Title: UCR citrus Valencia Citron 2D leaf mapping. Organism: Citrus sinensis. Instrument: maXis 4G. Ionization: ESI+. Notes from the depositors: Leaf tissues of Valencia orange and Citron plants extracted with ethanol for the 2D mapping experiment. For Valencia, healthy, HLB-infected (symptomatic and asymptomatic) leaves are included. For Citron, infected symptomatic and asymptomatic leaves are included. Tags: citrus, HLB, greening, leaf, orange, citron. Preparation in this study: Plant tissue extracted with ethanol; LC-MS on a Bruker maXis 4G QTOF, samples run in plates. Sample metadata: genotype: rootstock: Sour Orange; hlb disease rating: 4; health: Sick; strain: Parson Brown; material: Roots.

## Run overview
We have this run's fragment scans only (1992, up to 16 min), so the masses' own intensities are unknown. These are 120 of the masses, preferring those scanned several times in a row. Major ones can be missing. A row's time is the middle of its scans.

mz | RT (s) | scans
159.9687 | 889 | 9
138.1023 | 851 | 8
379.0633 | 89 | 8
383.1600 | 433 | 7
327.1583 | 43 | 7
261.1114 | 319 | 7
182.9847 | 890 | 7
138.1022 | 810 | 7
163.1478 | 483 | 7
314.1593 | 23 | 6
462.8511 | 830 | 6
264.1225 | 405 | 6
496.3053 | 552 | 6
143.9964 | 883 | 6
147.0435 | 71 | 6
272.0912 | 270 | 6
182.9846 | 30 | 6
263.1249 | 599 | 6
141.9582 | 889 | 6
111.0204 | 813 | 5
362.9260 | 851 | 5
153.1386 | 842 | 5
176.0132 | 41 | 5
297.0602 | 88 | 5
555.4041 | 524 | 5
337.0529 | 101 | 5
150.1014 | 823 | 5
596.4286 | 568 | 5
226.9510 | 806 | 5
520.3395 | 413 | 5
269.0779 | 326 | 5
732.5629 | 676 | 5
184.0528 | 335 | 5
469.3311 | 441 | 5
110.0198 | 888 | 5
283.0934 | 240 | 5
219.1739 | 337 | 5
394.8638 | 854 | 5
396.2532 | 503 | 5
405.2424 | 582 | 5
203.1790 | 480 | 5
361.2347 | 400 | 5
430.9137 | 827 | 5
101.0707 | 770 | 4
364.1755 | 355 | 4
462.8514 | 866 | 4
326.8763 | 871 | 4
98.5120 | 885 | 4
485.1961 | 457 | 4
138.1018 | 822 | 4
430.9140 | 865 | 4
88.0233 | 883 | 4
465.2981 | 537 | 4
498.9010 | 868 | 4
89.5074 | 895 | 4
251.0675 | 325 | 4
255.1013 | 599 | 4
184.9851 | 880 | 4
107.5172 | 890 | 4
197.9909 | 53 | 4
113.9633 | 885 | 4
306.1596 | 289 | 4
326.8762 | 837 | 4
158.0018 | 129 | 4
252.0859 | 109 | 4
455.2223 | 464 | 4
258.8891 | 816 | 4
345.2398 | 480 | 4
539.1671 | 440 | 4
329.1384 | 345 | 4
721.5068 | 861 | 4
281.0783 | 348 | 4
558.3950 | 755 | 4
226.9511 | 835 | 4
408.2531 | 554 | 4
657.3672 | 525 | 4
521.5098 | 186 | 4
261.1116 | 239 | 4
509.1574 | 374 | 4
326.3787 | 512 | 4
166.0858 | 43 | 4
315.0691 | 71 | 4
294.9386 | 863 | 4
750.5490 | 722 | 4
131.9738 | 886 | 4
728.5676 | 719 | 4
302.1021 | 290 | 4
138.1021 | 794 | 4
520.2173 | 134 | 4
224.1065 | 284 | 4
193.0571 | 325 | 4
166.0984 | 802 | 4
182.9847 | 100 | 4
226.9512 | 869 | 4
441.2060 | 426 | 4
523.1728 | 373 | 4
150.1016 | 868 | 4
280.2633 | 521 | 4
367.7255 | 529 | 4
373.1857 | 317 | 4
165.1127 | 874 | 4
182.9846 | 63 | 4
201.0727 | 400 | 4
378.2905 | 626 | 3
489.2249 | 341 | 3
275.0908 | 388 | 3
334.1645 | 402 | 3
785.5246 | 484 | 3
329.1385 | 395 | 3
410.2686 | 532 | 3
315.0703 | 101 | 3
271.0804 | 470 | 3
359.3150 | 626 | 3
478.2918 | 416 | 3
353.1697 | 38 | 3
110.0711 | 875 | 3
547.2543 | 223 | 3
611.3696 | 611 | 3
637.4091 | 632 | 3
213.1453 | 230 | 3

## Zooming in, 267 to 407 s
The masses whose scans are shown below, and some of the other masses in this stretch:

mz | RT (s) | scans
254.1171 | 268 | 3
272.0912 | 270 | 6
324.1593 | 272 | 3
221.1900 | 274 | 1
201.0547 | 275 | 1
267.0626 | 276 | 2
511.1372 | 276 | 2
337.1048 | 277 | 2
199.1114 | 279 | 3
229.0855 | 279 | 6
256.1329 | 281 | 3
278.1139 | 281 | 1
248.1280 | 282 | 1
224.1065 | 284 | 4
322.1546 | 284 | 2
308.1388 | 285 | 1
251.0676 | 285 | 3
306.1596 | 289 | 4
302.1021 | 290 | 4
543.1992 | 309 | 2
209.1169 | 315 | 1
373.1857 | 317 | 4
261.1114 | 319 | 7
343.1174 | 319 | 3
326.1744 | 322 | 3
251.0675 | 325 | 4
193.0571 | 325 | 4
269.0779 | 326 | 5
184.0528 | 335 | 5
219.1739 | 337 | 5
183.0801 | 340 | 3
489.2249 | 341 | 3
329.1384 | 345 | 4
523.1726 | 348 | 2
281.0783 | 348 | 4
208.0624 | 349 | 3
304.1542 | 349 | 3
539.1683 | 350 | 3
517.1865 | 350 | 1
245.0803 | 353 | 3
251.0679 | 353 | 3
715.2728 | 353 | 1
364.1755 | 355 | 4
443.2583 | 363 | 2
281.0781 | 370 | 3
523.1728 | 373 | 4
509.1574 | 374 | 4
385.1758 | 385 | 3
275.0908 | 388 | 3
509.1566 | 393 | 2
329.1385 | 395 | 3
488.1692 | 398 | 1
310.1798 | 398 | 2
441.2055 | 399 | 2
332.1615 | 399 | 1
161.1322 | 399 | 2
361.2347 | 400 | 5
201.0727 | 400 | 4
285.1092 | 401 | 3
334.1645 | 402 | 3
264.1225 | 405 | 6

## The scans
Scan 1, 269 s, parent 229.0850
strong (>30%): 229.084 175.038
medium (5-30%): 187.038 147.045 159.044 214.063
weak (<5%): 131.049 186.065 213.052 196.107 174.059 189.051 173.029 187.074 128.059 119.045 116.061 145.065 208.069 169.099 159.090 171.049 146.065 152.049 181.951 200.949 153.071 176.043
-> C14H13O3+; most likely C14H12O3 as [M+H]+. No structure assigned. Estimated probability 0.80.
Ranked candidates for C14H12O3 [M+H]+:
  Seselin, CC1(C)C=Cc2c(ccc3ccc(=O)oc23)O1: 9%
  angenomalin, C=C(C)C1Cc2c(ccc3ccc(=O)oc23)O1: 7%
  not listed: 84%
Annotated peaks:
  m/z 229.084 C14H13O3+ (precursor)
  m/z 187.074 C12H11O2+ (loss of C2H2O)
  m/z 187.038 C11H7O3+ (loss of C3H6)
  m/z 175.038 C10H7O3+ (loss of C4H6)
  m/z 159.044 C10H7O2+ (loss of C4H6O)
  m/z 153.071 C12H9+ (loss of C2H4O3)
  m/z 145.065 C10H9O+ (loss of C4H4O2)
  m/z 131.049 C9H7O+ (loss of C5H6O2)

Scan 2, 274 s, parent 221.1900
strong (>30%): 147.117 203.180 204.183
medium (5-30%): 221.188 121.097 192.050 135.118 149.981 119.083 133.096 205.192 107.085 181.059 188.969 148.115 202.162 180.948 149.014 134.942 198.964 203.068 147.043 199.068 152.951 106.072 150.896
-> C15H25O+; most likely C15H24O as [M+H]+. No structure assigned. Estimated probability 0.73.
Ranked candidates for C15H24O [M+H]+:
  b-Caryophyllene oxide, C=C1CCC2OC2(C)CCC2C1CC2(C)C: 7%
  Salvial-4(14)-en-1-one, C=C1CCC(=O)C2(C)CCC(C(C)C)C2C1: 4%
  8alpha-3-Copaen-8-ol, CC1=CCC2C3C(C(C)C)C(O)CC2(C)C13: 3%
  not listed: 86%
Annotated peaks:
  m/z 221.188 C15H25O+ (precursor)
  m/z 203.180 C15H23+ (loss of H2O)
  m/z 147.117 C11H15+ (loss of C4H10O)
  m/z 135.118 C10H15+ (loss of C5H10O)
  m/z 107.085 C8H11+ (loss of C7H14O)

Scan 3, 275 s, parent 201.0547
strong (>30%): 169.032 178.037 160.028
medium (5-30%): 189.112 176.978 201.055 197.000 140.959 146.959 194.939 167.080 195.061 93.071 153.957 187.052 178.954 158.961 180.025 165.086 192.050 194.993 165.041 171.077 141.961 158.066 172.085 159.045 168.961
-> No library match. Formula: undetermined. Losses from the precursor: C2H2O to 159.045.

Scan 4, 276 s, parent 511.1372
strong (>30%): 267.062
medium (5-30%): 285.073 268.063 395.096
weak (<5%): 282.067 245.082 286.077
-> Best ion formula, uncertain: C28H24NaO8+. Estimated probability 0.67.
Annotated peaks:
  m/z 245.082 C14H13O4+

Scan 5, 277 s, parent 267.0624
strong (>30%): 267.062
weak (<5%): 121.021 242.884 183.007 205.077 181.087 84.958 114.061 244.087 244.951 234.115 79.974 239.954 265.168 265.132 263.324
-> Best ion formula, uncertain: C14H12NaO4+. This ion alone may not settle the call.

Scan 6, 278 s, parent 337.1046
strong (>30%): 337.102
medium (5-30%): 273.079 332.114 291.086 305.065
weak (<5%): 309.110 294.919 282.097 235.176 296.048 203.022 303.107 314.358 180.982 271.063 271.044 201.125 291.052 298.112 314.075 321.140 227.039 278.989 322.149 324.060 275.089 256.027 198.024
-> Best ion formula, uncertain: C18H18NaO5+. This ion alone may not settle the call.

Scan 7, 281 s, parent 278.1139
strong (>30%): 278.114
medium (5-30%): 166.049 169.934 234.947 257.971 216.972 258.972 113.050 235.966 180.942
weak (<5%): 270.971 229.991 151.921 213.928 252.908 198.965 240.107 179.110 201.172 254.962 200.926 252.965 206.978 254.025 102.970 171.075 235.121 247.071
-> Best ion formula, uncertain: C16H17NNaO2+. This ion alone may not settle the call.

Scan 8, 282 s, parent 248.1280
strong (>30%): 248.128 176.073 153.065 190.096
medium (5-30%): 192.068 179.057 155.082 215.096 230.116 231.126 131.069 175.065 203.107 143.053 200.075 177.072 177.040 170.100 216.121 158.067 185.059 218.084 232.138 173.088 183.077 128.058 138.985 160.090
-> Best ion formula, uncertain: C14H18NO3+. Some main peaks are unassigned, so the spectrum may be mixed.

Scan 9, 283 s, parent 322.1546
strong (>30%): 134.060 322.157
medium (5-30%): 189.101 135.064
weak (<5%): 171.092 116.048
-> C19H20N3O2+; most likely C19H19N3O2 as [M+H]+. No structure assigned. Estimated probability 0.96.
Ranked candidates for C19H19N3O2 [M+H]+:
  CNc1ccccc1C(=O)N1CCOC(c2cccc(C#N)c2)C1 (in silico): 13%
  not listed: 87%
Annotated peaks:
  m/z 322.157 C19H20N3O2+ (precursor)
  m/z 189.101 C11H13N2O+ (loss of C8H7NO)
  m/z 171.092 C11H11N2+ (loss of C8H9NO2)
  m/z 134.060 C8H8NO+ (loss of C11H12N2O)
  m/z 116.048 C8H6N+

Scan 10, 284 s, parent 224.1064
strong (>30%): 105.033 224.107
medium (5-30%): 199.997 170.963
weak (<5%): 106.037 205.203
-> Ion formula C15H14NO+; adduct and structure open. A better scan would help confirm this. Estimated probability 0.98.
Annotated peaks:
  m/z 224.107 C15H14NO+ (precursor)
  m/z 105.033 C7H5O+ (loss of C8H9N)

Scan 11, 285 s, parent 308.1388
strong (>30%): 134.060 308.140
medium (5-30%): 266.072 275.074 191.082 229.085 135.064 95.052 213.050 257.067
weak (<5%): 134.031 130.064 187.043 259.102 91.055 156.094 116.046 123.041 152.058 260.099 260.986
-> C18H18N3O2+; most likely C18H17N3O2 as [M+H]+. No structure assigned. Estimated probability 0.93.
Ranked candidates for C18H17N3O2 [M+H]+:
  Anitrazafen, COc1ccc(-c2nnc(C)nc2-c2ccc(OC)cc2)cc1: 36%
  CNc1ccccc1C(=O)NCC(=O)c1c[nH]c2ccccc12 (in silico): 7%
  not listed: 57%
Annotated peaks:
  m/z 308.140 C18H18N3O2+ (precursor)
  m/z 191.082 C10H11N2O2+ (loss of C8H7N)
  m/z 134.060 C8H8NO+ (loss of C10H10N2O)
  m/z 130.064 C9H8N+ (loss of C9H10N2O2)

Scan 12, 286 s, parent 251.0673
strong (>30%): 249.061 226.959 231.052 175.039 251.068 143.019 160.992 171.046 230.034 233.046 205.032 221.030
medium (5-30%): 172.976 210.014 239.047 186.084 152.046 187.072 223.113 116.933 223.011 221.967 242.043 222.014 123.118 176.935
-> Ion formula C14H12NaO3+; adduct and structure open. This ion alone may not settle the call. Some main peaks are unassigned, so the spectrum may be mixed.

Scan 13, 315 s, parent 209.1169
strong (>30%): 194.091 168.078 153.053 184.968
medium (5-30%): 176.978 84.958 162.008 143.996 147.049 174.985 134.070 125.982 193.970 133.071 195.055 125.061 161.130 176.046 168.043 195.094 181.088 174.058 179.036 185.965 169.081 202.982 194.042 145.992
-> Best ion formula, uncertain: C12H17O3+. Some main peaks are unassigned, so the spectrum may be mixed.

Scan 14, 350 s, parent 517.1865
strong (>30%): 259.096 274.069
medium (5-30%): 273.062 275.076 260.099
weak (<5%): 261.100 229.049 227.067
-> Ion formula C30H29O8+; adduct and structure open. Estimated probability 0.98.
Annotated peaks:
  m/z 273.062 C11H13O8+
  m/z 259.096 C15H15O4+
  m/z 229.049 C13H9O4+

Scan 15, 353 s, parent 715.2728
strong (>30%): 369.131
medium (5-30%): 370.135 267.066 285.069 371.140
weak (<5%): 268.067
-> Ion formula C38H44NaO12+; adduct and structure open. Estimated probability 1.00. Class: Coumarins and derivatives.

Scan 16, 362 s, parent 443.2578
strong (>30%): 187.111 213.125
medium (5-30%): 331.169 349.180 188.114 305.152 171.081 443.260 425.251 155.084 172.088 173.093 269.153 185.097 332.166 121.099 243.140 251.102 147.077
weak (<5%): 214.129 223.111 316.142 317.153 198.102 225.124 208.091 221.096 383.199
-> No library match. Ranked ion formulas (unconfirmed): C22H39N2O5S+ 0.38.

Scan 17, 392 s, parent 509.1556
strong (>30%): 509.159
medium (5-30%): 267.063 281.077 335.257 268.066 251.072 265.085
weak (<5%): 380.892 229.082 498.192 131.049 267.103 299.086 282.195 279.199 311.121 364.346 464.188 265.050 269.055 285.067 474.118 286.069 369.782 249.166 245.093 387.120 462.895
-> Best ion formula, uncertain: C29H26NaO7+. A better scan would help confirm this. Estimated probability 0.73.
Annotated peaks:
  m/z 509.159 C29H26NaO7+ (precursor)
  m/z 299.086 C15H16NaO5+
  m/z 281.077 C15H14NaO4+
  m/z 269.055 C17H10NaO2+
  m/z 265.050 C16H9O4+
  m/z 229.082 C12H14NaO3+
  m/z 131.049 C9H7O+

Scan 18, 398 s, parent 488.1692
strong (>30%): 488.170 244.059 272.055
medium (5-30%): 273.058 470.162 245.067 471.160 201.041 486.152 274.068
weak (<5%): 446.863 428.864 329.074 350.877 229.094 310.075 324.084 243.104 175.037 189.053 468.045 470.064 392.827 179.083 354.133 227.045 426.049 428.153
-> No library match. Ranked ion formulas (unconfirmed): C21H31NO10P+ 0.26.

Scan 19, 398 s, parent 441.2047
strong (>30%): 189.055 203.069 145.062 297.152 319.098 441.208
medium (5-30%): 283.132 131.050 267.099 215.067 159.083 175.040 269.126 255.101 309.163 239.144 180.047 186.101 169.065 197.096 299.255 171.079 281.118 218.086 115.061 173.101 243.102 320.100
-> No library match. Formula: undetermined. Losses from the precursor: C5H8O4 to 309.163.

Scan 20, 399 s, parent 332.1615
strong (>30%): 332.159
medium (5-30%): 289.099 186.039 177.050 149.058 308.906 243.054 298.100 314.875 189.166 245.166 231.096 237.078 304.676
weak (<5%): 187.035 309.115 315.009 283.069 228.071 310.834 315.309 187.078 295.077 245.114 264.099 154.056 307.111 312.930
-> Ion formula C20H23NNaO2+; adduct and structure open. This ion alone may not settle the call.

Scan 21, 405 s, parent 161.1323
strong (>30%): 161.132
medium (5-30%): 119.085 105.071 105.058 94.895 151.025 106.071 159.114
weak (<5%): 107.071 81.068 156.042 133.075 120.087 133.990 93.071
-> Best ion formula, uncertain: C12H17+.

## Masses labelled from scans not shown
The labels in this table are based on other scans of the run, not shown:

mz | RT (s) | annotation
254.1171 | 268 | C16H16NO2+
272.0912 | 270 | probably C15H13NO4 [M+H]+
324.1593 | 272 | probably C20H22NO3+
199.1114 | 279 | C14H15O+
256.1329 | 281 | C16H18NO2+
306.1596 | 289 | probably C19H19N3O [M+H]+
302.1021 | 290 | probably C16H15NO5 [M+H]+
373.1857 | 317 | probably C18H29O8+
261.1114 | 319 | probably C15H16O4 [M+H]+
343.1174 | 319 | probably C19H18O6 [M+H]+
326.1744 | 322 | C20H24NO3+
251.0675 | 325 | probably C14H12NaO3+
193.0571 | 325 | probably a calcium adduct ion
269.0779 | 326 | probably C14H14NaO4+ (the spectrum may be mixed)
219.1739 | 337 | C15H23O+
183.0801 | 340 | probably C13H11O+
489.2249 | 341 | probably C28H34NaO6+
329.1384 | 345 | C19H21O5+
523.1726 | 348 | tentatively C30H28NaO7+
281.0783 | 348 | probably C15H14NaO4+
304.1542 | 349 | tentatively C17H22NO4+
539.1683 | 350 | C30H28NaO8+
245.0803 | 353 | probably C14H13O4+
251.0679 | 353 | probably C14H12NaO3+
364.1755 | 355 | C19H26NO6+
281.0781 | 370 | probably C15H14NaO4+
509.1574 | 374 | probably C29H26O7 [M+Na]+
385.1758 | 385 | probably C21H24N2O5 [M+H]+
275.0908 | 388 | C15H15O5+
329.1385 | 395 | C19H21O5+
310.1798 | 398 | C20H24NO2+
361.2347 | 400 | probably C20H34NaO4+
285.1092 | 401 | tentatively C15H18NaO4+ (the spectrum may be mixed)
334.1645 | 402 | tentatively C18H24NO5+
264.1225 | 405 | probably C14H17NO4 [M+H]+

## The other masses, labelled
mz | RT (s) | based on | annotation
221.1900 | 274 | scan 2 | probably C15H24O [M+H]+
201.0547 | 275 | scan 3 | unknown
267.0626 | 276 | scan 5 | tentatively C14H12NaO4+
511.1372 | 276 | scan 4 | tentatively C28H24NaO8+
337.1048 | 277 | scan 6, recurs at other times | tentatively C18H18NaO5+ (perhaps background, or a peak's tail)
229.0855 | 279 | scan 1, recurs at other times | probably C14H12O3 [M+H]+ (perhaps background, or a peak's tail)
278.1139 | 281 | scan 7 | tentatively C16H17NNaO2+
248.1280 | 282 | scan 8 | tentatively C14H18NO3+ (the spectrum may be mixed)
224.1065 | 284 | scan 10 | probably C15H14NO+
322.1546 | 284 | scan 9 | probably C19H19N3O2 [M+H]+
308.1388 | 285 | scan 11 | probably C18H17N3O2 [M+H]+
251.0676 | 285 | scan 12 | probably C14H12NaO3+ (the spectrum may be mixed)
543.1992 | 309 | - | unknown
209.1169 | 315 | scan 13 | tentatively C12H17O3+ (the spectrum may be mixed)
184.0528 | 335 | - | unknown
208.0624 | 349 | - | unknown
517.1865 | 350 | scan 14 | C30H29O8+
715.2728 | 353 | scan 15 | C38H44NaO12+
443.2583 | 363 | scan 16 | unknown
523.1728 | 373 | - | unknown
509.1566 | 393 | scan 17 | tentatively C29H26NaO7+
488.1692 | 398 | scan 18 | unknown
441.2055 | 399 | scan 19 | unknown
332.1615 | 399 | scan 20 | probably C20H23NNaO2+
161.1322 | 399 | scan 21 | tentatively C12H17+
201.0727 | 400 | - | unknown